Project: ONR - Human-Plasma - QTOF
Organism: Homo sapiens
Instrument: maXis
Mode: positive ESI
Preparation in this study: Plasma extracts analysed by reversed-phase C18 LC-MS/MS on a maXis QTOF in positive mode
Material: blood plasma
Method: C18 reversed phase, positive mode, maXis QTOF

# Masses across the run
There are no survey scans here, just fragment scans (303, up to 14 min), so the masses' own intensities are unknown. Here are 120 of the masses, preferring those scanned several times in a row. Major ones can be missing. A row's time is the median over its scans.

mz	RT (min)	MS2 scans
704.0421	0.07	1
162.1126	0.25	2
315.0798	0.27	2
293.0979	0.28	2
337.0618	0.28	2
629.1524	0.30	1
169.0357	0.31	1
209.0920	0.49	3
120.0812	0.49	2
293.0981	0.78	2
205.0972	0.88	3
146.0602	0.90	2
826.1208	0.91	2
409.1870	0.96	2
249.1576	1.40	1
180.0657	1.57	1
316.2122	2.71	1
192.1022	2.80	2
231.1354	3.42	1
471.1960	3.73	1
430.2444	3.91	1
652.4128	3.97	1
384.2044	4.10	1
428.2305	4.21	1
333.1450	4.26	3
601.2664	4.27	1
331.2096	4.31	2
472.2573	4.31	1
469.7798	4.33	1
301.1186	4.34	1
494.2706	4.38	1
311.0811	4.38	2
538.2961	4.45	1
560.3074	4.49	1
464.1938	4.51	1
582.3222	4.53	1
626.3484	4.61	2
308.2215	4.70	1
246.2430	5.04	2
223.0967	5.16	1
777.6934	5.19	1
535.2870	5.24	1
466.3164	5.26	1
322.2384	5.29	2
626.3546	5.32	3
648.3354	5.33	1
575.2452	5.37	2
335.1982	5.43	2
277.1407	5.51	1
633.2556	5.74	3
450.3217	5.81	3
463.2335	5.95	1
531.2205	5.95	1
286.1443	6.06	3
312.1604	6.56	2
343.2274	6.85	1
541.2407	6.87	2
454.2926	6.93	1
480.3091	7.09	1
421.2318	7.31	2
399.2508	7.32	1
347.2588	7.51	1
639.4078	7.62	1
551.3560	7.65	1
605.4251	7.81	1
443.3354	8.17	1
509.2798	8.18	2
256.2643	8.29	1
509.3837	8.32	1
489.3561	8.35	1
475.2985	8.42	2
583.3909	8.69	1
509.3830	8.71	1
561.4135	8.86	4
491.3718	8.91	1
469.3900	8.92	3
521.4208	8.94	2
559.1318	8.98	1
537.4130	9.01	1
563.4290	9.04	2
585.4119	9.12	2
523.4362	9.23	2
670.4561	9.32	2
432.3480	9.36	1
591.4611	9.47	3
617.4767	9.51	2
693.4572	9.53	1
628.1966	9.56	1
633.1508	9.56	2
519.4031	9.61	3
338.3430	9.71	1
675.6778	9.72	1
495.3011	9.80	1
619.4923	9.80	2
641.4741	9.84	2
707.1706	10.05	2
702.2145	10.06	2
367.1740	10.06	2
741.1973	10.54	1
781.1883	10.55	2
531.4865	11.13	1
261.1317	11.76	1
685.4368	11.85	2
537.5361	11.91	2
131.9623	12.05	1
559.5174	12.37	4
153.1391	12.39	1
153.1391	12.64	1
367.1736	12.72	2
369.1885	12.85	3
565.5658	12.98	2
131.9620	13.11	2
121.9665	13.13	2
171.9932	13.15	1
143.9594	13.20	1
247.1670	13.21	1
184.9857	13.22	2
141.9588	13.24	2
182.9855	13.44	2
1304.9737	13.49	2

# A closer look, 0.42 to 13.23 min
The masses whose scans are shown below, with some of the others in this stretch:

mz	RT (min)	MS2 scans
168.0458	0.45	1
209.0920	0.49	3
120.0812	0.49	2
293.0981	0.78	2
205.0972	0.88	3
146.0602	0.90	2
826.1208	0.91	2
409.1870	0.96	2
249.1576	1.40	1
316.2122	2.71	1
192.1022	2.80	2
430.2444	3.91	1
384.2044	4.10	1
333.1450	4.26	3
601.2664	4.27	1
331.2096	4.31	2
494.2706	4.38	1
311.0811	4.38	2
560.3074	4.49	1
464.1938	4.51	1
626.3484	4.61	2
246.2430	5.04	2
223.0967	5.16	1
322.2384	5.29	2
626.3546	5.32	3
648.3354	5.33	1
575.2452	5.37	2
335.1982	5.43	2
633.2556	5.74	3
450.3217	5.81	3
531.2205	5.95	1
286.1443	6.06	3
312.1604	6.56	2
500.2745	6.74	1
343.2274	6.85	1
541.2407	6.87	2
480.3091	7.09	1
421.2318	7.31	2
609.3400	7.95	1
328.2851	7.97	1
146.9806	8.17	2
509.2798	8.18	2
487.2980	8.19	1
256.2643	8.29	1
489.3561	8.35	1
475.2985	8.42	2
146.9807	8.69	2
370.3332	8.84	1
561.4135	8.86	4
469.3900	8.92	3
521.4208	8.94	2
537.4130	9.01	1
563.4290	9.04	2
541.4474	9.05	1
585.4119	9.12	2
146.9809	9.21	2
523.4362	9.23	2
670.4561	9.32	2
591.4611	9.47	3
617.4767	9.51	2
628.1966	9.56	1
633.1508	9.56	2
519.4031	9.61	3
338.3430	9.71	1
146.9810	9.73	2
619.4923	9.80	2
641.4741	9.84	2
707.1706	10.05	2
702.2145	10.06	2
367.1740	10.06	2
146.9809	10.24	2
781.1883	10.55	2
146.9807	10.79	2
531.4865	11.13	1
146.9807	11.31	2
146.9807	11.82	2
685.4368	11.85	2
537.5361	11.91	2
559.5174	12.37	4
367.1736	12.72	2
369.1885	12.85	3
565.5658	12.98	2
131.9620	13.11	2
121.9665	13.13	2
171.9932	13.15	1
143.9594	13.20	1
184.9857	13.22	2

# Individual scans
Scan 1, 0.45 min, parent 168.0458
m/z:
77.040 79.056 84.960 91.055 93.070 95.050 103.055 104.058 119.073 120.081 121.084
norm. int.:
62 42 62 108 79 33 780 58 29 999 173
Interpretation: Fragments with one fitting formula: 103.055 C8H7+, 93.070 C7H9+, 91.055 C7H7+.

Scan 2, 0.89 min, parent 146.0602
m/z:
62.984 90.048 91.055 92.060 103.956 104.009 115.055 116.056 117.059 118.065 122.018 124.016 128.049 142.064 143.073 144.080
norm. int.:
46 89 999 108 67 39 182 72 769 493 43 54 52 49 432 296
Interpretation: Composition C9H8NO+; not identified further. A better scan would help confirm this.

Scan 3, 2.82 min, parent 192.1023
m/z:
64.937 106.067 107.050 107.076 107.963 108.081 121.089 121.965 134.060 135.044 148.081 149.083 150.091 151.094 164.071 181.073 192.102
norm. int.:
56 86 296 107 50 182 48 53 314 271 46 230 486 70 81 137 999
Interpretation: Ion formula probably C11H14NO2+. The call may need more than this one scan. (p = 0.67).
Fragment ions: 108.081 C7H10N+ (C4H4O2 lost) | 134.060 C8H8NO+ (C3H6O lost) | 135.044 C8H7O2+ (C3H7N lost) | 150.091 C9H12NO+ (C2H2O lost) | 164.071 C9H10NO2+ (C2H4 lost) | 192.102 C11H14NO2+ precursor

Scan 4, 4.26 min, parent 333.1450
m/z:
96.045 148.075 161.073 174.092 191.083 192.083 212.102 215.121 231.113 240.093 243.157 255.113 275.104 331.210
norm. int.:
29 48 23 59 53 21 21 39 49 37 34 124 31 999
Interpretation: Ion formula probably C17H21N2O5+. A better scan would help confirm this. Some main peaks are unassigned, so the spectrum may be mixed.

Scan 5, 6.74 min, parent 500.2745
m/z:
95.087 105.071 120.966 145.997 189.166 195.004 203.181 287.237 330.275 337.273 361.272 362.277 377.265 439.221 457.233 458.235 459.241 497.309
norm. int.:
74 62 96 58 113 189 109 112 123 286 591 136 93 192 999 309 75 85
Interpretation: C23H44NNaO7P+; most likely C23H44NO7P as [M+Na]+. No structure assigned. (p = 0.91). Likely class: Glycerophospholipids. A better scan would help confirm this.
Fragment ions: 287.237 C20H31O+ | 361.272 C21H38NaO3+ | 439.221 C21H37NaO6P+ (C2H7NO lost) | 457.233 C21H39NaO7P+ (C2H5N lost)

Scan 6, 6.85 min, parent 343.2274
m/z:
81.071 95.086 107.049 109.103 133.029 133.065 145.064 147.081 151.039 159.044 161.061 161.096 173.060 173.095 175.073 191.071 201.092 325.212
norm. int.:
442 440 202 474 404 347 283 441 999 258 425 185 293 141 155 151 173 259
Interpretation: Likely C=CCC=CCC=CCCCCCCCc1cccc(O)c1C(=O)O or a close isomer (C22H30O3, [M+H]+). (p = 0.87).
Fragment ions: 81.071 C6H9+ | 95.086 C7H11+ | 107.049 C7H7O+ | 133.029 C8H5O2+ | 133.065 C9H9O+ | 147.081 C10H11O+ | 151.039 C8H7O3+ | 159.044 C10H7O2+ | 161.096 C11H13O+ | 173.060 C11H9O2+ | 191.071 C11H11O3+ | 201.092 C13H13O2+

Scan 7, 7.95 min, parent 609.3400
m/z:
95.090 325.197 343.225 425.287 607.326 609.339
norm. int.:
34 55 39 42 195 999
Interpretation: Composition C34H50NaO8+; not identified further.

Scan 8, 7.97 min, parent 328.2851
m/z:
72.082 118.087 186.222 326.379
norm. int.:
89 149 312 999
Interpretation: C19H38NO3+; most likely C19H37NO3 as [M+H]+. No structure assigned. Some main peaks are unassigned, so the spectrum may be mixed.

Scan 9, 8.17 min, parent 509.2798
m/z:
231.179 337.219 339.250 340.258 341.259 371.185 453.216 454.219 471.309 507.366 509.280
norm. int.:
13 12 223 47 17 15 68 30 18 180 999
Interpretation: Composition C29H43NaO4P+; not identified further. This ion alone may not settle the call.

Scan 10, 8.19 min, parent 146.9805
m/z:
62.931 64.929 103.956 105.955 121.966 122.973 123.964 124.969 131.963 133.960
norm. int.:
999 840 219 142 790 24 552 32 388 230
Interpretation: Likely inorganic or metal-containing ion. (p = 0.80)

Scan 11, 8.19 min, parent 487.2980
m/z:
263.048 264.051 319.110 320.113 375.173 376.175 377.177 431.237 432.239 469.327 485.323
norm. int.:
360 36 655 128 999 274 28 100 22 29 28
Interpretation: [M+H]+ of C29H43O4P; best candidate, uncertain: CC(C)(C)c1cc2c(c(C(C)(C)C)c1)OP(=O)(O)Oc1c(cc(C(C)(C)C)cc1C(C)(C)C)C2. (p = 0.52). Likely class: Organic phosphoric acids and derivatives.
Fragment ions: 263.048 C13H12O4P+ | 319.110 C17H20O4P+ | 375.173 C21H28O4P+ | 431.237 C25H36O4P+ (C4H8 lost)
Structure candidates for C29H43O4P [M+H]+, most likely first: 0.52 CC(C)(C)c1cc2c(c(C(C)(C)C)c1)OP(=O)(O)Oc1c(cc(C(C)(C)C)cc1C(C)(C)C)C2 | 0.04 CC(C)(C)c1ccc2c(C(C)(C)C)c1Cc1c(C(C)(C)C)ccc(c1C(C)(C)C)OP(=O)(O)O2 | 0.04 COP1(=O)Oc2c(cc(C(C)(C)C)cc2C(C)(C)C)-c2cc(C(C)(C)C)cc(C(C)(C)C)c2O1 | 0.04 CC(C)(C)c1cc2c(c(C(C)(C)C)c1)Cc1c(cc(C(C)(C)C)cc1C(C)(C)C)OP(=O)(O)O2 | 0.36 something else

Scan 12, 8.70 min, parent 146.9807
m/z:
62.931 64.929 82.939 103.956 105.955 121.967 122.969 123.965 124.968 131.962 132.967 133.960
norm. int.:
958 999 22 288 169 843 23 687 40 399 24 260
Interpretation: Likely inorganic or metal-containing ion. (p = 0.80)

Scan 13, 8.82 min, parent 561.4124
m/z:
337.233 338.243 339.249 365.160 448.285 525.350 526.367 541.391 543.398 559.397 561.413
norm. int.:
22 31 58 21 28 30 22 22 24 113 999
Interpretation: Candidate ion formulas, none certain: C29H57N2O8+ 0.64. The first would be C29H56N2O8 as [M+H]+. Assuming C29H57N2O8+: assigned product ions: 339.249 C15H35N2O6+, 337.233 C15H33N2O6+.

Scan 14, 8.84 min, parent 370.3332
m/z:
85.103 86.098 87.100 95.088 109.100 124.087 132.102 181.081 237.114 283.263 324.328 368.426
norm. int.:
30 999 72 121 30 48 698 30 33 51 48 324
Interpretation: C22H44NO3+; most likely C22H43NO3 as [M+H]+. No structure assigned. A better scan would help confirm this. (p = 0.78).
Fragment ions: 86.098 C5H12N+ | 132.102 C6H14NO2+ | 283.263 C18H35O2+ (C4H9NO lost) | 324.328 C21H42NO+ (CH2O2 lost)
Structure candidates for C22H43NO3 [M+H]+, most likely first: 0.28 Leu-C16:0, CCCCCCCCCCCCCCCC(=O)NC(CC(C)C)C(=O)O | 0.07 N-Palmitoyl isoleucine, CCCCCCCCCCCCCCCC(=O)NC(C(=O)O)C(C)CC | 0.65 something else

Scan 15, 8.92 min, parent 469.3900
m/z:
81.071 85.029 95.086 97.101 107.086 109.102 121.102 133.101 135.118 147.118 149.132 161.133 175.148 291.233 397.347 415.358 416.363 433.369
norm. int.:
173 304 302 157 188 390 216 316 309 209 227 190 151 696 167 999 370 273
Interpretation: Ion formula probably C28H53O5+. (p = 0.71).
Fragment ions: 81.071 C6H9+ | 85.029 C4H5O2+ | 95.086 C7H11+ | 97.101 C7H13+ | 107.086 C8H11+ | 109.102 C8H13+ | 121.102 C9H13+ | 133.101 C10H13+ | 135.118 C10H15+ | 147.118 C11H15+ | 149.132 C11H17+ | 161.133 C12H17+ | 175.148 C13H19+ | 397.347 C28H45O+ | 415.358 C28H47O2+ (3 H2O lost) | 433.369 C28H49O3+ (2 H2O lost)

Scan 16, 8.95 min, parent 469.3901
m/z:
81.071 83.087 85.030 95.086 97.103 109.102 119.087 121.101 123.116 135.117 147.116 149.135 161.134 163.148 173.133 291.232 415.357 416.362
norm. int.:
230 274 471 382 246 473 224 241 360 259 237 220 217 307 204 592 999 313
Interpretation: Ion formula probably C28H53O5+. A better scan would help confirm this. (p = 0.69).
Fragment ions: 95.086 C7H11+ | 109.102 C8H13+ | 121.101 C9H13+ | 123.116 C9H15+ | 135.117 C10H15+ | 147.116 C11H15+ | 163.148 C12H19+ | 173.133 C13H17+ | 415.357 C28H47O2+ (3 H2O lost)

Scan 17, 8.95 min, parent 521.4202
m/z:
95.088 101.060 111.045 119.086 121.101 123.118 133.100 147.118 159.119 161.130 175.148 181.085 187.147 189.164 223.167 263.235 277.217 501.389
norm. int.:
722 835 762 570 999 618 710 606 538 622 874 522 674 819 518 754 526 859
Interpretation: Composition C32H57O5+; not identified further.

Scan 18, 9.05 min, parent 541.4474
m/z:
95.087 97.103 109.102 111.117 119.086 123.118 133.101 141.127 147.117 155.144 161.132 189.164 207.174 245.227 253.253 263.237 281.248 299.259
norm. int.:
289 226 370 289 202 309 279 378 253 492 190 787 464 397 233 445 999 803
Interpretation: C32H61O6+; most likely C32H60O6 as [M+H]+. No structure assigned. (p = 0.86).
Fragment ions: 95.087 C7H11+ | 109.102 C8H13+ | 111.117 C8H15+ | 119.086 C9H11+ | 123.118 C9H15+ | 133.101 C10H13+ | 141.127 C9H17O+ | 147.117 C11H15+ | 155.144 C10H19O+ | 189.164 C14H21+ | 207.174 C14H23O+ | 245.227 C18H29+ | 253.253 C17H33O+ | 263.237 C18H31O+ | 281.248 C18H33O2+ | 299.259 C18H35O3+

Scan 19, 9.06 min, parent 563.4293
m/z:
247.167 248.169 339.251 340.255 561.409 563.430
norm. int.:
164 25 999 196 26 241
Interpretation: Elutes with scan 18, and together they fit one molecule, C32H60O6, as [M+H]+ there and [M+Na]+ here. That would make the ion C32H60NaO6+.
Fragment ions: 247.167 C14H24NaO2+ | 339.251 C18H36NaO4+ | 563.430 C32H60NaO6+ precursor

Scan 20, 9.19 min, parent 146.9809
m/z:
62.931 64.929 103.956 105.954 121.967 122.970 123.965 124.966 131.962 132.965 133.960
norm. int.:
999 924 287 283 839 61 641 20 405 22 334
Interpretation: Likely inorganic or metal-containing ion. (p = 0.80)

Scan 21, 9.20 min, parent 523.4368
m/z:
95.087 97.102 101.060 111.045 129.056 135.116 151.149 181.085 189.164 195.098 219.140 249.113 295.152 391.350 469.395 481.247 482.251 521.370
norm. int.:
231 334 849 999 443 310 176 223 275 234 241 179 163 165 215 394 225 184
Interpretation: Ion formula probably C32H59O5+. (p = 0.79).
Fragment ions: 97.102 C7H13+ | 101.060 C5H9O2+ | 111.045 C6H7O2+ | 129.056 C6H9O3+ | 135.116 C10H15+ | 151.149 C11H19+ | 189.164 C14H21+

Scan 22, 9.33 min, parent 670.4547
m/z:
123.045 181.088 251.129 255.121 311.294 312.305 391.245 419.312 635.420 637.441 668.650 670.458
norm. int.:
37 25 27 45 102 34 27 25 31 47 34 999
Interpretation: Mass differences fit H2O + NH3 to 635.420. Fragments with one fitting formula: 123.045 C7H7O2+.

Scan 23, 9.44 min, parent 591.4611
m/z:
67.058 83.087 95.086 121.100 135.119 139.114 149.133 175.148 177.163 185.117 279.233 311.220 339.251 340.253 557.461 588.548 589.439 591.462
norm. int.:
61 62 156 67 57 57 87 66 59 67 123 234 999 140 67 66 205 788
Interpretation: Fragments with one fitting formula: 149.133 C11H17+, 95.086 C7H11+.

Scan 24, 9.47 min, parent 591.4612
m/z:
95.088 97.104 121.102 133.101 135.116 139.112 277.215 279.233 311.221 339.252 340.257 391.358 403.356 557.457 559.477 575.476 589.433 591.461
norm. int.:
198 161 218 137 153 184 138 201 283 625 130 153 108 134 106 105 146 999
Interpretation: Fragments with one fitting formula: 133.101 C10H13+, 121.102 C9H13+. Candidate ion formulas, none certain: C36H63O6+ 0.43.

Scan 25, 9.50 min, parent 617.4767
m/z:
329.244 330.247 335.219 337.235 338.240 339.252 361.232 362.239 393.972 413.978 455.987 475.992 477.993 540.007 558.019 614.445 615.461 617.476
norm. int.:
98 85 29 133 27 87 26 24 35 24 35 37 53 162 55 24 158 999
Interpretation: Ion formula probably C36H66NaO6+. A better scan would help confirm this.

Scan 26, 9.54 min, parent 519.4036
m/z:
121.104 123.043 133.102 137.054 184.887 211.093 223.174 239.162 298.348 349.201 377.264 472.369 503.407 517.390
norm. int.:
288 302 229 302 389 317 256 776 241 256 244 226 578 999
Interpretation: Ion formula probably C32H55O5+. A better scan would help confirm this.

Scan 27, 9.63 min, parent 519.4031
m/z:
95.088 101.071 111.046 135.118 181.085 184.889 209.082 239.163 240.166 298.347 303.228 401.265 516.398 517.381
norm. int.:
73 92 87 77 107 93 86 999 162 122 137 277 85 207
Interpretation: Ion formula probably C32H55O5+. A better scan would help confirm this.

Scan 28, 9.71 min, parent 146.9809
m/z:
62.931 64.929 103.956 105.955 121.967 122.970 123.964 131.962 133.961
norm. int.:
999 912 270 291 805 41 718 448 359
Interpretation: Likely inorganic or metal-containing ion. (p = 0.80)

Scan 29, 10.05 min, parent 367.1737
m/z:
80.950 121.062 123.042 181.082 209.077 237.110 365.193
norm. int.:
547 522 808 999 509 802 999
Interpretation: Ion formula probably C17H28NaO7+. The call may need more than this one scan.

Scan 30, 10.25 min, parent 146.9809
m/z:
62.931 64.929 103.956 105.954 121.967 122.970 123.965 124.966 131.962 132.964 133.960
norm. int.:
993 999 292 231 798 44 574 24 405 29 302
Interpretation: Likely inorganic or metal-containing ion. (p = 0.80)

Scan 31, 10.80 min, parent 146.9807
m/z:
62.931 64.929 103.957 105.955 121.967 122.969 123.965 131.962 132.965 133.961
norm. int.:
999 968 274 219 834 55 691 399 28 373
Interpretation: Likely inorganic or metal-containing ion. (p = 0.80)

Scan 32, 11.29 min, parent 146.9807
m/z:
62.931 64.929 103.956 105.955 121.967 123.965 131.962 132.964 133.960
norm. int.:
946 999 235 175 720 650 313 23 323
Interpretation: Likely inorganic or metal-containing ion. (p = 0.80)

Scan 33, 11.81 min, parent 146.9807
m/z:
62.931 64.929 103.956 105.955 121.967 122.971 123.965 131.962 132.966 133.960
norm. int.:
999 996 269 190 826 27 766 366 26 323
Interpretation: Likely inorganic or metal-containing ion. (p = 0.80)

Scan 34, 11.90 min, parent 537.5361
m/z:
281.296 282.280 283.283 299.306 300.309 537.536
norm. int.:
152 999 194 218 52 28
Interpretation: [M+H]+ of C34H68N2O2; a weak lead is N-[2-(hexadecanoylamino)ethyl]hexadecanamide, CCCCCCCCCCCCCCCC(=O)NCCNC(=O)CCCCCCCCCCCCCCC or something close to it. (p = 0.68). Likely class: Fatty Acyls.
Fragment ions: 281.296 C18H37N2+ | 282.280 C18H36NO+ | 299.306 C18H39N2O+ | 537.536 C34H69N2O2+ precursor

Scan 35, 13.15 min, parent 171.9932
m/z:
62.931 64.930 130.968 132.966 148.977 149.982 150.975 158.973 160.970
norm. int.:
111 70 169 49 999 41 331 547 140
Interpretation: Likely inorganic or metal-containing ion. (p = 0.80)

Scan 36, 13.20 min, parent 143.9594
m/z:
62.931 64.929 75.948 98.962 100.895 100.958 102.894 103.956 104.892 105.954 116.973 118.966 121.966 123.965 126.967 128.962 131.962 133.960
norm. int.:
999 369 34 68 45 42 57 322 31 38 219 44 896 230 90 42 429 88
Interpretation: Likely inorganic or metal-containing ion. (p = 0.80)

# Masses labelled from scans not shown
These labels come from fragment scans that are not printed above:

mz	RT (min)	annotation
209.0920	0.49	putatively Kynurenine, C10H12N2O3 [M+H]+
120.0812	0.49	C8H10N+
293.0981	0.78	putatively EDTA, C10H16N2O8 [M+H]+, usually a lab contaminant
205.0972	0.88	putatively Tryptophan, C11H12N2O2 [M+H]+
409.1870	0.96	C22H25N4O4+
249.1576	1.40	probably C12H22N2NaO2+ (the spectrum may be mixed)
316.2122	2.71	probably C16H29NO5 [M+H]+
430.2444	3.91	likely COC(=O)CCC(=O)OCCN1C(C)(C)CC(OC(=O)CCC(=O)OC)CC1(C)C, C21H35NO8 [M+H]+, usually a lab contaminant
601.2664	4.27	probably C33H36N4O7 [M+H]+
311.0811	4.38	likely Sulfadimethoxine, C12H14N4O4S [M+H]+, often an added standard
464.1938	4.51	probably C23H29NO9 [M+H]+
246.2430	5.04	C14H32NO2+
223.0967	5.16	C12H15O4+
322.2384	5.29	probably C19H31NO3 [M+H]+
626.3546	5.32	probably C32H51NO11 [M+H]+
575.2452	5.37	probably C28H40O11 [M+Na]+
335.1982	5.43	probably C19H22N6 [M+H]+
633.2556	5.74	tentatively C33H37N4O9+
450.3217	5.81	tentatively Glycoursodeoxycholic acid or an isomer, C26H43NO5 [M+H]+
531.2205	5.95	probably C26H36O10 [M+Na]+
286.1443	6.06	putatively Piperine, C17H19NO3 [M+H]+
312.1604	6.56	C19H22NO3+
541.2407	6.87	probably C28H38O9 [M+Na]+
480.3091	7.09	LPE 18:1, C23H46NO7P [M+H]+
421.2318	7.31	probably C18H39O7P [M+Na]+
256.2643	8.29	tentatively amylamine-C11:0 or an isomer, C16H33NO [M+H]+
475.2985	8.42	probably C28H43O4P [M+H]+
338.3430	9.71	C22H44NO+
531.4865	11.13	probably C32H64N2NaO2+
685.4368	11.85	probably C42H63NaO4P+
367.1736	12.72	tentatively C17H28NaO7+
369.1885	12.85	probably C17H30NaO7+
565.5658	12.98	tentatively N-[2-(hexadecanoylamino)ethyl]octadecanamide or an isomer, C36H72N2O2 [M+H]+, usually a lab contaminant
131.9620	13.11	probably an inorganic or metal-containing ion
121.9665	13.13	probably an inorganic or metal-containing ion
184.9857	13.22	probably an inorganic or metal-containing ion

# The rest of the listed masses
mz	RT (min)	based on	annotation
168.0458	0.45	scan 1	unlabelled
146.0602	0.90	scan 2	probably C9H8NO+
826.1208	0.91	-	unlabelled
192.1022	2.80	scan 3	tentatively C11H14NO2+
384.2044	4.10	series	likely a PEG-type polymer or detergent, in a series 44.026 Da apart in neutral mass
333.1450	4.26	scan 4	tentatively C17H21N2O5+ (the spectrum may be mixed)
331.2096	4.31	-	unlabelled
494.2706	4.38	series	likely a PEG-type polymer or detergent, in a series 44.026 Da apart in neutral mass
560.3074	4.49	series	likely a PEG-type polymer or detergent, in a series 44.026 Da apart in neutral mass
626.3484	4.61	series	likely a PEG-type polymer or detergent, in a series 44.026 Da apart in neutral mass
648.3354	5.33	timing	probably [M+Na]+ of the molecule that gives 626.3546 (C32H51NO11)
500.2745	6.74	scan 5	probably C23H44NO7P [M+Na]+
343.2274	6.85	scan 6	likely C=CCC=CCC=CCCCCCCCc1cccc(O)c1C(=O)O or an isomer, C22H30O3 [M+H]+
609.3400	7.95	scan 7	probably C34H50NaO8+
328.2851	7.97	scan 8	probably C19H37NO3 [M+H]+ (the spectrum may be mixed)
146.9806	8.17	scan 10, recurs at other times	probably an inorganic or metal-containing ion (perhaps background, or a peak's tail)
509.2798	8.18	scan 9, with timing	probably [M+Na]+ of the molecule that gives 487.2980 (C29H43O4P), usually a lab contaminant
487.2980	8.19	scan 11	tentatively CC(C)(C)c1cc2c(c(C(C)(C)C)c1)OP(=O)(O)Oc1c(cc(C(C)(C)C)cc1C(C)(C)C)C2, C29H43O4P [M+H]+, usually a lab contaminant
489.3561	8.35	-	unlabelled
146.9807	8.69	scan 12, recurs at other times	probably an inorganic or metal-containing ion (perhaps background, or a peak's tail)
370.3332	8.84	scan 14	probably C22H43NO3 [M+H]+
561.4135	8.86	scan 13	unlabelled
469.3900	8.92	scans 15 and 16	tentatively C28H53O5+
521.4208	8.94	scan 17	probably C32H57O5+
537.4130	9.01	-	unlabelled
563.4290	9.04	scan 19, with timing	probably [M+Na]+ of the molecule that gives 541.4474 (C32H60O6)
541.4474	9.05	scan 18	probably C32H60O6 [M+H]+
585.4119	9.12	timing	probably [M+2Na-H]+ of the molecule that gives 541.4474 (C32H60O6)
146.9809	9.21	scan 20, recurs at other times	probably an inorganic or metal-containing ion (perhaps background, or a peak's tail)
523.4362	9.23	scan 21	tentatively C32H59O5+
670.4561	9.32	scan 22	unlabelled
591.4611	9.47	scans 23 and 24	unlabelled
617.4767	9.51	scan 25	tentatively C36H66NaO6+
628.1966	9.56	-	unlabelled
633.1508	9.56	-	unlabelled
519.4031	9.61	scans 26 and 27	tentatively C32H55O5+
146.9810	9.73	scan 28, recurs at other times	probably an inorganic or metal-containing ion (perhaps background, or a peak's tail)
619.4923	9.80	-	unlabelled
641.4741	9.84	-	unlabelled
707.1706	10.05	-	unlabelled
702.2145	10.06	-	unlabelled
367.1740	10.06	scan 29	tentatively C17H28NaO7+
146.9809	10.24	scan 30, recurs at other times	probably an inorganic or metal-containing ion (perhaps background, or a peak's tail)
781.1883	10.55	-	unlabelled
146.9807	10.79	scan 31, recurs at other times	probably an inorganic or metal-containing ion (perhaps background, or a peak's tail)
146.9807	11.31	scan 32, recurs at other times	probably an inorganic or metal-containing ion (perhaps background, or a peak's tail)
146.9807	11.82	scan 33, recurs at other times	probably an inorganic or metal-containing ion (perhaps background, or a peak's tail)
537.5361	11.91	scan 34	tentatively N-[2-(hexadecanoylamino)ethyl]hexadecanamide or an isomer, C34H68N2O2 [M+H]+, usually a lab contaminant
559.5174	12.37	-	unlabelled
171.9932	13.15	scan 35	probably an inorganic or metal-containing ion
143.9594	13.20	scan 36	probably an inorganic or metal-containing ion

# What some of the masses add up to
- At 5.32 min, 2 masses probably come from one molecule, C32H51NO11: 626.3546 [M+H]+ and 648.3354 [M+Na]+.
- At 8.19 min, 2 masses probably come from one molecule, tentatively CC(C)(C)c1cc2c(c(C(C)(C)C)c1)OP(=O)(O)Oc1c(cc(C(C)(C)C)cc1C(C)(C)C)C2 (C29H43O4P), usually a lab contaminant: 487.2980 [M+H]+ and 509.2798 [M+Na]+.
- At 9.05 min, 3 masses probably come from one molecule, C32H60O6: 541.4474 [M+H]+, 563.4290 [M+Na]+ and 585.4119 [M+2Na-H]+.